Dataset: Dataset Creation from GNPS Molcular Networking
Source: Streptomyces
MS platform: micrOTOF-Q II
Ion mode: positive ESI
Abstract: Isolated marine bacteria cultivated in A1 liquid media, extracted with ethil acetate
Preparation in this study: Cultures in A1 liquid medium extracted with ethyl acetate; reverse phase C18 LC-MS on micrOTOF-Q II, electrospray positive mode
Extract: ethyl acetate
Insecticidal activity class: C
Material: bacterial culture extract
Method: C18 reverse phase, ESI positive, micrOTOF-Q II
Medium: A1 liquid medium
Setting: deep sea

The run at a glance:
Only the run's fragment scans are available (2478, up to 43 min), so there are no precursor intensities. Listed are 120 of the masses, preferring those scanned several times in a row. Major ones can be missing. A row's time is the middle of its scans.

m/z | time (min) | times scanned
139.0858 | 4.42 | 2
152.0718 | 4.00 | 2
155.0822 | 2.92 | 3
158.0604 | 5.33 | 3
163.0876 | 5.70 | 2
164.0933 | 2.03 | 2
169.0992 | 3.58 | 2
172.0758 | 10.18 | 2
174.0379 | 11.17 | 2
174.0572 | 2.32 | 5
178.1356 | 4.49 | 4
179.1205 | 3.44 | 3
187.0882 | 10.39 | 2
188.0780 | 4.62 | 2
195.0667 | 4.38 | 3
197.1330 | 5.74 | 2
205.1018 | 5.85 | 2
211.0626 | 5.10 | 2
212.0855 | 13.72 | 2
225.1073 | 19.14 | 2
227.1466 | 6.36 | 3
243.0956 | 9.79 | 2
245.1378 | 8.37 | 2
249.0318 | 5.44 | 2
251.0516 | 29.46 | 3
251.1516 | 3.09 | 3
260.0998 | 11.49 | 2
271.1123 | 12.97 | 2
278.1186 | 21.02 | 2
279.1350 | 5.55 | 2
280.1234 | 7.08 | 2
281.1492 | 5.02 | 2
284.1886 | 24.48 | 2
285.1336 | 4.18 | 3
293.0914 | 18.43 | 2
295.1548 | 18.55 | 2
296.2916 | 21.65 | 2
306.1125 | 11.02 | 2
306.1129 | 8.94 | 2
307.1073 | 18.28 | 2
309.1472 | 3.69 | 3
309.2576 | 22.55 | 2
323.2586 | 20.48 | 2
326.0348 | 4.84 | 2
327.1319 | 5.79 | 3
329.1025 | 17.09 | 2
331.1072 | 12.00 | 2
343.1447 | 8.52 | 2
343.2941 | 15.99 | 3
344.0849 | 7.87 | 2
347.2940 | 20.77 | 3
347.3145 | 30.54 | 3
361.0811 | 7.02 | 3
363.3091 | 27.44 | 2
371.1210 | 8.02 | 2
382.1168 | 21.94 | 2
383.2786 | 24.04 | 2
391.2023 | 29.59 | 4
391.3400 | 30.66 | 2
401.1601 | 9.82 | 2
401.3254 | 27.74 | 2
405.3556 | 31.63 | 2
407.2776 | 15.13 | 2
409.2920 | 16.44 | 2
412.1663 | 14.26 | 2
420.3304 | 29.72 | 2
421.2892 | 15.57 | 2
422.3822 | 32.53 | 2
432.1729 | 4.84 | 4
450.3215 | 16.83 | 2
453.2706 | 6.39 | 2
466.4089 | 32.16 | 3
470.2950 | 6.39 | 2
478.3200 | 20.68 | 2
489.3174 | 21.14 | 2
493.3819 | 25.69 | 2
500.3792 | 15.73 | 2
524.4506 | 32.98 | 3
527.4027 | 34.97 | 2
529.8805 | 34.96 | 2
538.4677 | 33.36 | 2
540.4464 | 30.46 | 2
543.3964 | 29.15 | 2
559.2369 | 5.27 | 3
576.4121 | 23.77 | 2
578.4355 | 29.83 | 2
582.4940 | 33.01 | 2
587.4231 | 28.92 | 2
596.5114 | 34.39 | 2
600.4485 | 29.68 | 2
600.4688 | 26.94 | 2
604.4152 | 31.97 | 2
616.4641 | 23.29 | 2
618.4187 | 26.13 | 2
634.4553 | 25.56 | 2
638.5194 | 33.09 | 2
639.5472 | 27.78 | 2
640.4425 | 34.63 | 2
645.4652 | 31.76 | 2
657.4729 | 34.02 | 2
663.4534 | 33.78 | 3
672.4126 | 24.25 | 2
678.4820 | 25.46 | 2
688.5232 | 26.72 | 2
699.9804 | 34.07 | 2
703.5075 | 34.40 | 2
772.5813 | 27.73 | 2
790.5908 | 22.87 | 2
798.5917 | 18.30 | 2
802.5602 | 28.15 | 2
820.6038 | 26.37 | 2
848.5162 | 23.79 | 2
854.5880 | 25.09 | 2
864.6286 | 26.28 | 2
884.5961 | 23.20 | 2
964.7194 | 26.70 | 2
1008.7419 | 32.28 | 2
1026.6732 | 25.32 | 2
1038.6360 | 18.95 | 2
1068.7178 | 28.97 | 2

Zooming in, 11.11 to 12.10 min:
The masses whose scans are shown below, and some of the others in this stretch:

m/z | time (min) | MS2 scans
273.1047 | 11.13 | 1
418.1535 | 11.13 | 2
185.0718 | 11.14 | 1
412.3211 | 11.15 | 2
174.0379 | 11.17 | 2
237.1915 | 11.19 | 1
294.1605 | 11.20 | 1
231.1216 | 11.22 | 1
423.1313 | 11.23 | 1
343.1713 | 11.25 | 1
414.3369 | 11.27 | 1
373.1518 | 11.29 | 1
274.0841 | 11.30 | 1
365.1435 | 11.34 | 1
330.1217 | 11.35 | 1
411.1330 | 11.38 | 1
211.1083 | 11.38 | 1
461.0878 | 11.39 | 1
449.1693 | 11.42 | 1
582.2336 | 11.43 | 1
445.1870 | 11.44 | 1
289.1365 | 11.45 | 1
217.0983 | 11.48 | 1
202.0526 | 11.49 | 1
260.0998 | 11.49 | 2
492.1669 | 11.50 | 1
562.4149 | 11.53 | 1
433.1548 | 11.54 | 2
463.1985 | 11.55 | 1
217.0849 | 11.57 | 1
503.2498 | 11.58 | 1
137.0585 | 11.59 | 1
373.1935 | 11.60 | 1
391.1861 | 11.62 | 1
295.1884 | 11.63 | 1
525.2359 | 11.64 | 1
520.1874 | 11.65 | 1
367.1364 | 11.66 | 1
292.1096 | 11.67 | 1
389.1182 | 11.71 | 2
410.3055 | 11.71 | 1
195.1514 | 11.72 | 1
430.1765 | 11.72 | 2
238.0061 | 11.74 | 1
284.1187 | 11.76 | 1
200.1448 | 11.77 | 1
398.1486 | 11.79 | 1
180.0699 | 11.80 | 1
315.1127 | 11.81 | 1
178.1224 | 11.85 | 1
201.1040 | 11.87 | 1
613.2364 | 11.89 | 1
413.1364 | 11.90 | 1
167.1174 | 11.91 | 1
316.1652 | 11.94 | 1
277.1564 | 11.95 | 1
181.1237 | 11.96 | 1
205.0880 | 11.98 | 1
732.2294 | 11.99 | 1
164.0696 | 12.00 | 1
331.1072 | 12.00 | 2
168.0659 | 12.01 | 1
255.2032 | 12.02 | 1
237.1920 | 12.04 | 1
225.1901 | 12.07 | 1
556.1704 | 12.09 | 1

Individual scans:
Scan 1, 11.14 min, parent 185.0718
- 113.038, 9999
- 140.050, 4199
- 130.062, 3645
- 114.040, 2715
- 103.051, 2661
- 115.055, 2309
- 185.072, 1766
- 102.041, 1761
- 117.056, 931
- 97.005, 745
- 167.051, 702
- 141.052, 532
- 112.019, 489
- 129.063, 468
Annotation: Mass differences fit CH3NO to 140.050. Fragments with one fitting formula: 115.055 C9H7+, 113.038 C9H5+. No confident formula. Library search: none.

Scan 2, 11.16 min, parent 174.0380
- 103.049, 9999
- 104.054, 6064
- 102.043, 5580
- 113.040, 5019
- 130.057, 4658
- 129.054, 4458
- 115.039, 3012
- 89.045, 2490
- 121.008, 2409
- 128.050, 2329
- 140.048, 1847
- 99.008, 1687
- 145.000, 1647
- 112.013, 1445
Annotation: Fragments with one fitting formula: 128.050 C9H6N+. No confident formula. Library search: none.

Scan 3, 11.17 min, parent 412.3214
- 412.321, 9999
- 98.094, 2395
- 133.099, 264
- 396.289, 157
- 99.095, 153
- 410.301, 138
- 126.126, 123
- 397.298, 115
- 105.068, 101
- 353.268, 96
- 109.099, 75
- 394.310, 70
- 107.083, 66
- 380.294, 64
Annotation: Ion formula C27H42NO2+; adduct and structure open.

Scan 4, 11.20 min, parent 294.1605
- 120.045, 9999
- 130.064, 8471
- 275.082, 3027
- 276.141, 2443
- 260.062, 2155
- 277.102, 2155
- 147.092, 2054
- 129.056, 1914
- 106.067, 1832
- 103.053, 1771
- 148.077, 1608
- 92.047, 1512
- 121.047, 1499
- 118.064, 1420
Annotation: Fragments with one fitting formula: 130.064 C9H8N+, 118.064 C8H8N+. Often a marker: 130.064 (indole methylene); isomers are possible. No confident formula. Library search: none.

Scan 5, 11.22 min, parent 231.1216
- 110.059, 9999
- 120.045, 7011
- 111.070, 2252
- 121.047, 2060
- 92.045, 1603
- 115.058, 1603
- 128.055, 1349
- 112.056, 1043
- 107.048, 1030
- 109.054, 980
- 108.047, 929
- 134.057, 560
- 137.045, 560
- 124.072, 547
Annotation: Tentative composition C10H16N4NaO+. Estimated probability 0.58.
Fragment ions:
137.045 C5H5N4O+ (C5H11Na lost)
134.057 C6H9NNaO+ (C4H7N3 lost)
124.072 C5H11NNaO+
120.045 C7H6NO+
110.059 C6H8NO+
107.048 C7H7O+

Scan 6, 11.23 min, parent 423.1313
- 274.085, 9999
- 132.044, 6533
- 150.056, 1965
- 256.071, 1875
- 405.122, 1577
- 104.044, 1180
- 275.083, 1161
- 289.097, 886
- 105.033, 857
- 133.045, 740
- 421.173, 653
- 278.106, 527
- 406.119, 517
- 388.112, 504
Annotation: No confident formula. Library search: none.

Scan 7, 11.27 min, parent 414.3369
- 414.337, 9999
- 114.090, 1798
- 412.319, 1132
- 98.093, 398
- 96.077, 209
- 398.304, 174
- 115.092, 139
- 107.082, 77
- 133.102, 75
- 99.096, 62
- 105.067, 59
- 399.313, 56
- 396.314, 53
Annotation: Likely formula C27H43NO2 ([M+H]+, ion C27H44NO2+). Estimated probability 0.96.
Fragment ions:
414.337 C27H44NO2+ precursor
398.304 C26H40NO2+ (CH4 lost)
114.090 C6H12NO+
Ranked candidates for C27H43NO2 [M+H]+:
15% CC1=C2CC3C(CCC4CC(O)CCC43C)C2CCC12OC1CC(C)CNC1C2C
6% CC1=C2CC3C(CCC4CC(O)CCC43C)C2CCC2(C1)CC1NCC(C)CC1O2
4% CC1=C2CC3C(CCC4CC(=O)CCC43C)C2CCC1C(C)C1NCC(C)CC1O
3% CC1CNC2C(C1)OC1(CCC3C4CC=C5CC(O)CCC5(C)C4CCC31C)C2C
72% none of these

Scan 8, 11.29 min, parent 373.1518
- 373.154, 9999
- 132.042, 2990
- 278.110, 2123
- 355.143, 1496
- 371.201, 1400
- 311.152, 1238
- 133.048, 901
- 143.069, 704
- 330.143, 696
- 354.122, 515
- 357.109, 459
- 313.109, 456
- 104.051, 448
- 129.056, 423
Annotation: Mass differences fit HNCO to 330.143. No confident formula. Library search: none.

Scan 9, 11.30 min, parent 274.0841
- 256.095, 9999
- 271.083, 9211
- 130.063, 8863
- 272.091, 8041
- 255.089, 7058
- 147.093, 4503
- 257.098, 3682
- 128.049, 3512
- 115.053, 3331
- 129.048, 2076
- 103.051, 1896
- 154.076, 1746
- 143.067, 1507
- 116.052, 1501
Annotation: Fragments with one fitting formula: 128.049 C9H6N+, 115.053 C9H7+. No confident formula. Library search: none.

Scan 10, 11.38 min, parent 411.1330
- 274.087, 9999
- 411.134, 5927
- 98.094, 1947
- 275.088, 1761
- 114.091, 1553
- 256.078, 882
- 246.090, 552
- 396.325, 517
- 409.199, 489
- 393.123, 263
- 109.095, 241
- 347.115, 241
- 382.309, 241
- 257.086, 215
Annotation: Tentative formulas, best first: C17H23N4O6S+ 0.14. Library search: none.

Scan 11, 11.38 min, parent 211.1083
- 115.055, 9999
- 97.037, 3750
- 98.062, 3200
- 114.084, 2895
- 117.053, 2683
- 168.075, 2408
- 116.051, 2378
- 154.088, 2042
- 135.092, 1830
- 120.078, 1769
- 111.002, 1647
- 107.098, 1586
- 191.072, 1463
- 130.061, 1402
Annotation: Fragments with one fitting formula: 117.053 C5H9O3+, 115.055 C9H7+. No confident formula. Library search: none.

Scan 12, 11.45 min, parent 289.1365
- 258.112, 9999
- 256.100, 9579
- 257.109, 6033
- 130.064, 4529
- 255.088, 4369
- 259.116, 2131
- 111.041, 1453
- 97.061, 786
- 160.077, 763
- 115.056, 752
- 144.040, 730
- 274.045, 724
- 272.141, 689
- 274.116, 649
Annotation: Mass differences fit CH4O to 257.109. Fragments with one fitting formula: 130.064 C9H8N+. Often a marker: 130.064 (indole methylene); isomers are possible. No confident formula. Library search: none.

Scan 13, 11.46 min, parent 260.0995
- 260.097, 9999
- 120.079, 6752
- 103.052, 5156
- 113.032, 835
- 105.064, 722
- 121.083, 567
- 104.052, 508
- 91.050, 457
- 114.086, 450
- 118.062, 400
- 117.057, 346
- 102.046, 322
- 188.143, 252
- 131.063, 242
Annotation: Tentative composition C11H15N3NaO3+. Estimated probability 0.51.
Fragment ions:
260.097 C11H15N3NaO3+ precursor
120.079 C8H10N+
113.032 C2H6N2NaO2+

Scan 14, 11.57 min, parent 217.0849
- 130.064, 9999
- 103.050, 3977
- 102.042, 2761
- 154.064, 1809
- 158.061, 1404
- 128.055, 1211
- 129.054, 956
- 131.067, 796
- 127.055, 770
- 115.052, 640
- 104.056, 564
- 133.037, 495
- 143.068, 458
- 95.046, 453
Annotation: Fragments with one fitting formula: 127.055 C10H7+. No confident formula. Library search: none.

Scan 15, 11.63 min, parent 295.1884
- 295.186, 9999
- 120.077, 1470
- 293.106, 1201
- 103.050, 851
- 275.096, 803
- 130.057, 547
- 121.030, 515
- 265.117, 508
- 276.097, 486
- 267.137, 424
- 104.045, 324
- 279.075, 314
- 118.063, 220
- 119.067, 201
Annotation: No confident formula. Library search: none.

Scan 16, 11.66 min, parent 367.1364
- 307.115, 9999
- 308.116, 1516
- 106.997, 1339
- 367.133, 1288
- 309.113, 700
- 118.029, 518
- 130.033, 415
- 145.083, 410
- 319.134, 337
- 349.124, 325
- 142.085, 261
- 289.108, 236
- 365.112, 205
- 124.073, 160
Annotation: Tentative composition C18H23O8+. This spectrum alone may not be enough to confirm it. Estimated probability 0.57.
Fragment ions:
367.133 C18H23O8+ precursor
307.115 C16H19O6+ (C2H4O2 lost)
106.997 C2H3O5+

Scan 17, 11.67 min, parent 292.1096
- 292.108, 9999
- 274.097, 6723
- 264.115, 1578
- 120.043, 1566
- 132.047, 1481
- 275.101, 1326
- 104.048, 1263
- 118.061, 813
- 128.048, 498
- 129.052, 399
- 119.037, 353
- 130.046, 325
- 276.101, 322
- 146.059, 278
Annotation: Likely formula C17H13N3O2 ([M+H]+, ion C17H14N3O2+). Estimated probability 0.81.
Fragment ions:
292.108 C17H14N3O2+ precursor
274.097 C17H12N3O+ (H2O lost)
146.059 C9H8NO+
128.048 C9H6N+
120.043 C7H6NO+
104.048 C7H6N+
Ranked candidates for C17H13N3O2 [M+H]+:
6% O=c1c2ccccc2nc2n1C1Nc3ccccc3C1(O)C2
5% OC1=Nc2ccccc2C1Cc1nc(O)c2ccccc2n1 (in silico)
89% none of these

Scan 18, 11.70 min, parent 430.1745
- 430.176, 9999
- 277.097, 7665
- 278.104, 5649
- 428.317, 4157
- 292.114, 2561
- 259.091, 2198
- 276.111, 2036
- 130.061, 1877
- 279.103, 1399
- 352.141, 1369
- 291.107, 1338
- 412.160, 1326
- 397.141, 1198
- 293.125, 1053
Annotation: Tentative composition C25H24N3O4+. Estimated probability 0.62.
Fragment ions:
430.176 C25H24N3O4+ precursor
397.141 C24H19N3O3+•
352.141 C23H18N3O+ (C2H6O3 lost)
293.125 C18H17N2O2+
278.104 C17H14N2O2+•
277.097 C17H13N2O2+
276.111 C17H14N3O+
130.061 C4H8N3O2+

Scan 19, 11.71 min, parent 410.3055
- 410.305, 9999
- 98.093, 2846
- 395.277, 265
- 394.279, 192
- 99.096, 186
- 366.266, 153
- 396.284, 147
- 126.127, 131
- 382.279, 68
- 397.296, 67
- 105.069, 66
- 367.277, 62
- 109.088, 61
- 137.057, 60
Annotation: Ion formula C27H40NO2+; adduct and structure open.

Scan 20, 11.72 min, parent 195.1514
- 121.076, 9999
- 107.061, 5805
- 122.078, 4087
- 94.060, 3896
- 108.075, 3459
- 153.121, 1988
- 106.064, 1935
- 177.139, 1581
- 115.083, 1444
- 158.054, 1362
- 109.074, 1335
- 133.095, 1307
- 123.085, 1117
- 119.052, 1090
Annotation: Mass differences fit H2O to 177.139. No confident formula. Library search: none.

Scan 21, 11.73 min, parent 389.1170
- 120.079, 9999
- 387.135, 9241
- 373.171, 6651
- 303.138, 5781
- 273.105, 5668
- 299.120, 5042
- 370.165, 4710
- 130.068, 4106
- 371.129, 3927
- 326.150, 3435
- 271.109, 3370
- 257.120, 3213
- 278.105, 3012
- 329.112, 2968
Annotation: No confident formula. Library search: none.

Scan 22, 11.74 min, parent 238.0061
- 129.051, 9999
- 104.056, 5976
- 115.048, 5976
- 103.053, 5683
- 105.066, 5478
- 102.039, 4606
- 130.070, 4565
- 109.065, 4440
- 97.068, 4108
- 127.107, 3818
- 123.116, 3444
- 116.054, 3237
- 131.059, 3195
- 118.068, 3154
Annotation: No confident formula. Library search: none.

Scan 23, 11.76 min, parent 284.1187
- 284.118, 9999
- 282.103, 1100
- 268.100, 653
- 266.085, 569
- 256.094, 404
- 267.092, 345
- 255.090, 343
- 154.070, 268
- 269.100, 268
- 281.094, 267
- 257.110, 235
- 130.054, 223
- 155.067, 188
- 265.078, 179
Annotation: Mass differences fit NH3 to 267.092. No confident formula. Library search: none.

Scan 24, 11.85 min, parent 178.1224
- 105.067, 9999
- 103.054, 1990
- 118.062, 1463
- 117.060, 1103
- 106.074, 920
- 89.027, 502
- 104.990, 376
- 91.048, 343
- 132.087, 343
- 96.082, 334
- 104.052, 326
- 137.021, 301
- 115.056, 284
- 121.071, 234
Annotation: Tentative composition C11H16NO+. This spectrum alone may not be enough to confirm it. Much of the strong signal is not assigned to this ion.

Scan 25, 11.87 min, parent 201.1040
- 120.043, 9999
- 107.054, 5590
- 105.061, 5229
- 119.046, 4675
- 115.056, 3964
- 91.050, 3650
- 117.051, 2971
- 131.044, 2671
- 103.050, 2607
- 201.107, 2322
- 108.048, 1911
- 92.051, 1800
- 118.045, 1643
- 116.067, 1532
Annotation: No confident formula. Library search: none.

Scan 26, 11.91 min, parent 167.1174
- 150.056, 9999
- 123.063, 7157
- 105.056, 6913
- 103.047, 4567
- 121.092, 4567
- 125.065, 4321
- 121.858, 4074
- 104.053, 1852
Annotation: Likely formula C9H14N2O ([M+H]+, ion C9H15N2O+). Much of the strong signal is not assigned to this ion.

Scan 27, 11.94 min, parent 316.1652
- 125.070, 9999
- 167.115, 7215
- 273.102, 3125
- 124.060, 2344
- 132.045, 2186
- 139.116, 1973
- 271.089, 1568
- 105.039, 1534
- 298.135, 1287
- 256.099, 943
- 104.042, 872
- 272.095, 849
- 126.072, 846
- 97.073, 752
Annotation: Tentative composition C17H22N3O3+.

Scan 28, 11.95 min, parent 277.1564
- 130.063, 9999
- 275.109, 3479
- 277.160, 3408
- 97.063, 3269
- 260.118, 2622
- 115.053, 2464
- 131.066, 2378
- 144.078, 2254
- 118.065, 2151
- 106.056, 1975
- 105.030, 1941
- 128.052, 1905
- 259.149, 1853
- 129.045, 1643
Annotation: Fragments with one fitting formula: 118.065 C8H8N+. No confident formula. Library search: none.

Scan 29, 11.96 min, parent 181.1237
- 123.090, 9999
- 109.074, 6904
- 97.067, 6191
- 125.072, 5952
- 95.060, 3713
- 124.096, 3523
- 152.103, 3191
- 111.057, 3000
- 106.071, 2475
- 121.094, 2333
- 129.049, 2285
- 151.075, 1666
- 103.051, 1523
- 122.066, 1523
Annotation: No confident formula. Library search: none.

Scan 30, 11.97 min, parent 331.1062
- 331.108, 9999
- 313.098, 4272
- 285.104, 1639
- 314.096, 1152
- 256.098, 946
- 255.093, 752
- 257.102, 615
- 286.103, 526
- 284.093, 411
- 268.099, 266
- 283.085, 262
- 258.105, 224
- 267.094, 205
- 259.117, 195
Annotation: Tentative formulas, best first: C17H16FN2O4+ 0.48. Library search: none.

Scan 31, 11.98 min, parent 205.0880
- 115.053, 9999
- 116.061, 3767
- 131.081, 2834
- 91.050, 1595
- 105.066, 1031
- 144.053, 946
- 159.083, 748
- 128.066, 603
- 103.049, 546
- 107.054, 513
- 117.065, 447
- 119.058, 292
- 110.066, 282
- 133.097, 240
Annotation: Tentative formulas, best first: C9H17O3S+ 0.19. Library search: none.

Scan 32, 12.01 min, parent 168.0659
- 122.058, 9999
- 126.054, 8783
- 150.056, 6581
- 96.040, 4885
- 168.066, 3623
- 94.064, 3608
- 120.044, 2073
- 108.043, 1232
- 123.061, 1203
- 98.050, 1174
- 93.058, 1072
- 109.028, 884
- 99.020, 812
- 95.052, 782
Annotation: Tentative composition C8H10NO3+.

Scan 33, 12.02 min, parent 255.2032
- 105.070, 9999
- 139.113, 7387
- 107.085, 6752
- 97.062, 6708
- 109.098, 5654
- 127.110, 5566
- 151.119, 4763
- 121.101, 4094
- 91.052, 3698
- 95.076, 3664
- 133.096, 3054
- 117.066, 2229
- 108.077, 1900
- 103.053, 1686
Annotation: Fragments with one fitting formula: 133.096 C5H13N2O2+. No confident formula. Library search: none.

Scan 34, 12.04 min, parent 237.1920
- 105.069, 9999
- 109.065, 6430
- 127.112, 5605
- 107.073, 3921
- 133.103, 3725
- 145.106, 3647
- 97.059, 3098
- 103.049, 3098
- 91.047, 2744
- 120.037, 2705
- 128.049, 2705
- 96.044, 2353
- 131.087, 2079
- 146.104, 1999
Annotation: Fragments with one fitting formula: 127.112 C8H15O+. Tentative formulas, best first: C9H25N4O3+ 0.08. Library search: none.

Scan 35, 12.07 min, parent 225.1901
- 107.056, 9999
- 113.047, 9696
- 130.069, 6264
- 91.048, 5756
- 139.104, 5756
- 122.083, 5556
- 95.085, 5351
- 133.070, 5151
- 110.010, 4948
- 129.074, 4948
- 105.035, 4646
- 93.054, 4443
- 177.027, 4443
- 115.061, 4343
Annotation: No confident formula. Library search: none.

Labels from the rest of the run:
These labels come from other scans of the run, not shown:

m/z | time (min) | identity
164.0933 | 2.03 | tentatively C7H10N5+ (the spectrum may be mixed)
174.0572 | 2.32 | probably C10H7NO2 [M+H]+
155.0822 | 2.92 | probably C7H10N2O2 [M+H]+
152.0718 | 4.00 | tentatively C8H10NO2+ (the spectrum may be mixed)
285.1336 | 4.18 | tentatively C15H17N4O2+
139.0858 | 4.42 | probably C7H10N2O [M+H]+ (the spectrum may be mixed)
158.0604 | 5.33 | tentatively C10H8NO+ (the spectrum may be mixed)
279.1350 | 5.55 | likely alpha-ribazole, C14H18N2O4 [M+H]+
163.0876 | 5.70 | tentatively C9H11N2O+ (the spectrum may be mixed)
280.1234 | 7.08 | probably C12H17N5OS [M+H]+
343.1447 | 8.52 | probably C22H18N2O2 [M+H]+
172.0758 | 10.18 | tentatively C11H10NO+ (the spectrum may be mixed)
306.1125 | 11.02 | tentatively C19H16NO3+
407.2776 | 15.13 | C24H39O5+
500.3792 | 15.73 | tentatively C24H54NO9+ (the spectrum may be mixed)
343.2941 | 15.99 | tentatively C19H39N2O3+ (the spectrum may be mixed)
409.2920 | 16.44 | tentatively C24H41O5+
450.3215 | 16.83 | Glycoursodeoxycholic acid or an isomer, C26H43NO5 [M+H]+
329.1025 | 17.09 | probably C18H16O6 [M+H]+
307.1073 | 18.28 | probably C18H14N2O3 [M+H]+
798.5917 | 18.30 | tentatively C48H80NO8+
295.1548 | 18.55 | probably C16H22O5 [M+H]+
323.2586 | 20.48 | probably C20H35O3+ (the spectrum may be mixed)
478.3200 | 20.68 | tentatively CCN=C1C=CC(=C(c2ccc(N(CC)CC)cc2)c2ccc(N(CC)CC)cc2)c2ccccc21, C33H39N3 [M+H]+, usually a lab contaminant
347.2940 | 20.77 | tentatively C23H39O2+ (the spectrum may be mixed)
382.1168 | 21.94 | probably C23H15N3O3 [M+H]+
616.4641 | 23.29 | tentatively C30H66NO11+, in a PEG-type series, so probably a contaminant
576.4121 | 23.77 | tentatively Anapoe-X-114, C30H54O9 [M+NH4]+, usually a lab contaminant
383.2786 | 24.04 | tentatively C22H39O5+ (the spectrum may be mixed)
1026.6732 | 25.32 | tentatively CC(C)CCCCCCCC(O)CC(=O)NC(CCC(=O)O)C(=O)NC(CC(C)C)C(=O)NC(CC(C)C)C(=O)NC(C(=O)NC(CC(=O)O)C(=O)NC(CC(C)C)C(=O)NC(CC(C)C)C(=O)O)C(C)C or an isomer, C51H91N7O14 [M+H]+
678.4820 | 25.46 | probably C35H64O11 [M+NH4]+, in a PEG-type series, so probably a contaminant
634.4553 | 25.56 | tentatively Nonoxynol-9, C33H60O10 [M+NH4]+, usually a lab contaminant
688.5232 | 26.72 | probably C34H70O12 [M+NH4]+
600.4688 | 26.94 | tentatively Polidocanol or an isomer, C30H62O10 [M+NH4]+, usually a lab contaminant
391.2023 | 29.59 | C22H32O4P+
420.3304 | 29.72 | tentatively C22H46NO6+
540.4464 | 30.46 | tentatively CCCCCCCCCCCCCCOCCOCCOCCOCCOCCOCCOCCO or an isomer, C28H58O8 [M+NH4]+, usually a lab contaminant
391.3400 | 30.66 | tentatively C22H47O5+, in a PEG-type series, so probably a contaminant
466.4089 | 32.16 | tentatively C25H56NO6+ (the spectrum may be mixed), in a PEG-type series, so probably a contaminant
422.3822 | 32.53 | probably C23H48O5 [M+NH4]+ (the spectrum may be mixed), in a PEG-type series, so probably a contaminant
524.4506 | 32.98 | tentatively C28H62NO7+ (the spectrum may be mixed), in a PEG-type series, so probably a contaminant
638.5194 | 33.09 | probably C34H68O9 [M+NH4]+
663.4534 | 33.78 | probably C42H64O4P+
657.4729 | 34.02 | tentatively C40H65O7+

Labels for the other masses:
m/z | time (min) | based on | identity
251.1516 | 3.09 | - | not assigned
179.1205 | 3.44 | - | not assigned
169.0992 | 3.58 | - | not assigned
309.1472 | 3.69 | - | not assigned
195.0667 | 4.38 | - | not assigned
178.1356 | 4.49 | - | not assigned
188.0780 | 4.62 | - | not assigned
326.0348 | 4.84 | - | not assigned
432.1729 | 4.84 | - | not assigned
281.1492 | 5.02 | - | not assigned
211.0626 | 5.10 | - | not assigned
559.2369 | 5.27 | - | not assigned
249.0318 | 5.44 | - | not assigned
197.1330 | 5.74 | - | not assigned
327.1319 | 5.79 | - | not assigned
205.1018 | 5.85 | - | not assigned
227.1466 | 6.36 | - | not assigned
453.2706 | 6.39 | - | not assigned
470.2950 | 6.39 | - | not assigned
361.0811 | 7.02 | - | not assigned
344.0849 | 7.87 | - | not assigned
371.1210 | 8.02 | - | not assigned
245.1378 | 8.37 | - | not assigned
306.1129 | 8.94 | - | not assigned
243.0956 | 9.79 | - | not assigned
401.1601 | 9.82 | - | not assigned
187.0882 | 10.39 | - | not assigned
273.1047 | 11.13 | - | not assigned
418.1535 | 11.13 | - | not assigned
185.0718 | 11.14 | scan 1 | not assigned
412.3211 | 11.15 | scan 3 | probably C27H42NO2+
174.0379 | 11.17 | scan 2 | not assigned
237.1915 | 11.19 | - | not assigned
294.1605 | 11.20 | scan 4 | not assigned
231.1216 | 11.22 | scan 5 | tentatively C10H16N4NaO+
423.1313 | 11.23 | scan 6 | not assigned
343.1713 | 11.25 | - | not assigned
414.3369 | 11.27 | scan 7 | probably C27H43NO2 [M+H]+
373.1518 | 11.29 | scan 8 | not assigned
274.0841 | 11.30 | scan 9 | not assigned
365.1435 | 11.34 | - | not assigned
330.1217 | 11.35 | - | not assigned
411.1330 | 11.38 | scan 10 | not assigned
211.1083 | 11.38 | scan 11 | not assigned
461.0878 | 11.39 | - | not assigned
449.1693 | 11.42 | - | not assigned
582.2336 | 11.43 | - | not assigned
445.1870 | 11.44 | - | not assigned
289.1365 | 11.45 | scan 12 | not assigned
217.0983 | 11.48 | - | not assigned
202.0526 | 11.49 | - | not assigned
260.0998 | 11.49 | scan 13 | tentatively C11H15N3NaO3+
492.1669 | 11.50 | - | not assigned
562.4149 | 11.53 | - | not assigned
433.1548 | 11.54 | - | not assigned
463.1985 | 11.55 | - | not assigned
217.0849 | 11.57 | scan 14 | not assigned
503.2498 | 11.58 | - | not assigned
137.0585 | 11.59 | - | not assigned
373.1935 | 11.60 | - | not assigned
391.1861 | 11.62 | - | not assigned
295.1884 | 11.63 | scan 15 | not assigned
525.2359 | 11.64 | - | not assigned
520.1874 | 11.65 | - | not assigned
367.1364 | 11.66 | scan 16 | tentatively C18H23O8+
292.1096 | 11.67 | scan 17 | probably C17H13N3O2 [M+H]+
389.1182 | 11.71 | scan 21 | not assigned
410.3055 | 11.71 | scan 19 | probably C27H40NO2+
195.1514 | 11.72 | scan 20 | not assigned
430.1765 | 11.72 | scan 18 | tentatively C25H24N3O4+
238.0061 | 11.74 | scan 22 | not assigned
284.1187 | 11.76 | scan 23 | not assigned
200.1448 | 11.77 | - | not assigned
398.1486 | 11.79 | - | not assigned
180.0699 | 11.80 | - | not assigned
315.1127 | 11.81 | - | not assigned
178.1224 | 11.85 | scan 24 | tentatively C11H16NO+ (the spectrum may be mixed)
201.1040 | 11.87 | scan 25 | not assigned
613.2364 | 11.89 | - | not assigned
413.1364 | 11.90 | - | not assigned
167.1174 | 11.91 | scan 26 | probably C9H14N2O [M+H]+ (the spectrum may be mixed)
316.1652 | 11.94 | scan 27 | tentatively C17H22N3O3+
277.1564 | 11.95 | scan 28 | not assigned
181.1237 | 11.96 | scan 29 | not assigned
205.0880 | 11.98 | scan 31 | not assigned
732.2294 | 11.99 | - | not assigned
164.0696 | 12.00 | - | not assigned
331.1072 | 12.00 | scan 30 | not assigned
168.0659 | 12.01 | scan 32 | tentatively C8H10NO3+
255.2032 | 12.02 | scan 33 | not assigned
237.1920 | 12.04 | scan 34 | not assigned
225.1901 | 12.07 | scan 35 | not assigned
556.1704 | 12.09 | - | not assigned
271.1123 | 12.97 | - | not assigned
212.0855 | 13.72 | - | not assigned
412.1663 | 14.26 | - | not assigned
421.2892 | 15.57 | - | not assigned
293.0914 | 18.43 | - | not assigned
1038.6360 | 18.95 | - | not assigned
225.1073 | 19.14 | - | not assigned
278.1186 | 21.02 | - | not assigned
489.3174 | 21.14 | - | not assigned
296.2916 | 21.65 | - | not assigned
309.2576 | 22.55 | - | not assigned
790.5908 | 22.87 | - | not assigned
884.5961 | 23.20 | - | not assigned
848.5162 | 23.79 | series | likely a PEG-type polymer or detergent, in a series with steps of C2H4O
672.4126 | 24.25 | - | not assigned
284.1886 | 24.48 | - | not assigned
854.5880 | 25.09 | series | likely a PEG-type polymer or detergent, in a series with steps of C2H4O
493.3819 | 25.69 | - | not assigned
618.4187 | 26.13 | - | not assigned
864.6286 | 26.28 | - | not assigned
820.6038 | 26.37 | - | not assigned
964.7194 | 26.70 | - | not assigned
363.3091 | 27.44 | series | likely a PEG-type polymer or detergent, in a series with steps of C2H4O
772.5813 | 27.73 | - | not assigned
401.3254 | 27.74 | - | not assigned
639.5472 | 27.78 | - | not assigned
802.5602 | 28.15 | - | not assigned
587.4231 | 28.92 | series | likely a PEG-type polymer or detergent, in a series with steps of C2H4O
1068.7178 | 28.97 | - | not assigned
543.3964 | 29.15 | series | likely a PEG-type polymer or detergent, in a series with steps of C2H4O
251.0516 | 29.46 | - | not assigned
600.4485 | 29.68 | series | likely a PEG-type polymer or detergent, in a series with steps of C2H4O
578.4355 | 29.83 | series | likely a PEG-type polymer or detergent, in a series with steps of C2H4O
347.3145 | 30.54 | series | likely a PEG-type polymer or detergent, in a series with steps of C2H4O
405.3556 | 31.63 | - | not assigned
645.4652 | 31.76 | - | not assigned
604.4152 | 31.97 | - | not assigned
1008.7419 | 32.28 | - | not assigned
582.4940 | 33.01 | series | likely a PEG-type polymer or detergent, in a series with steps of C2H4O
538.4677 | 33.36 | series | likely a PEG-type polymer or detergent, in a series with steps of C2H4O
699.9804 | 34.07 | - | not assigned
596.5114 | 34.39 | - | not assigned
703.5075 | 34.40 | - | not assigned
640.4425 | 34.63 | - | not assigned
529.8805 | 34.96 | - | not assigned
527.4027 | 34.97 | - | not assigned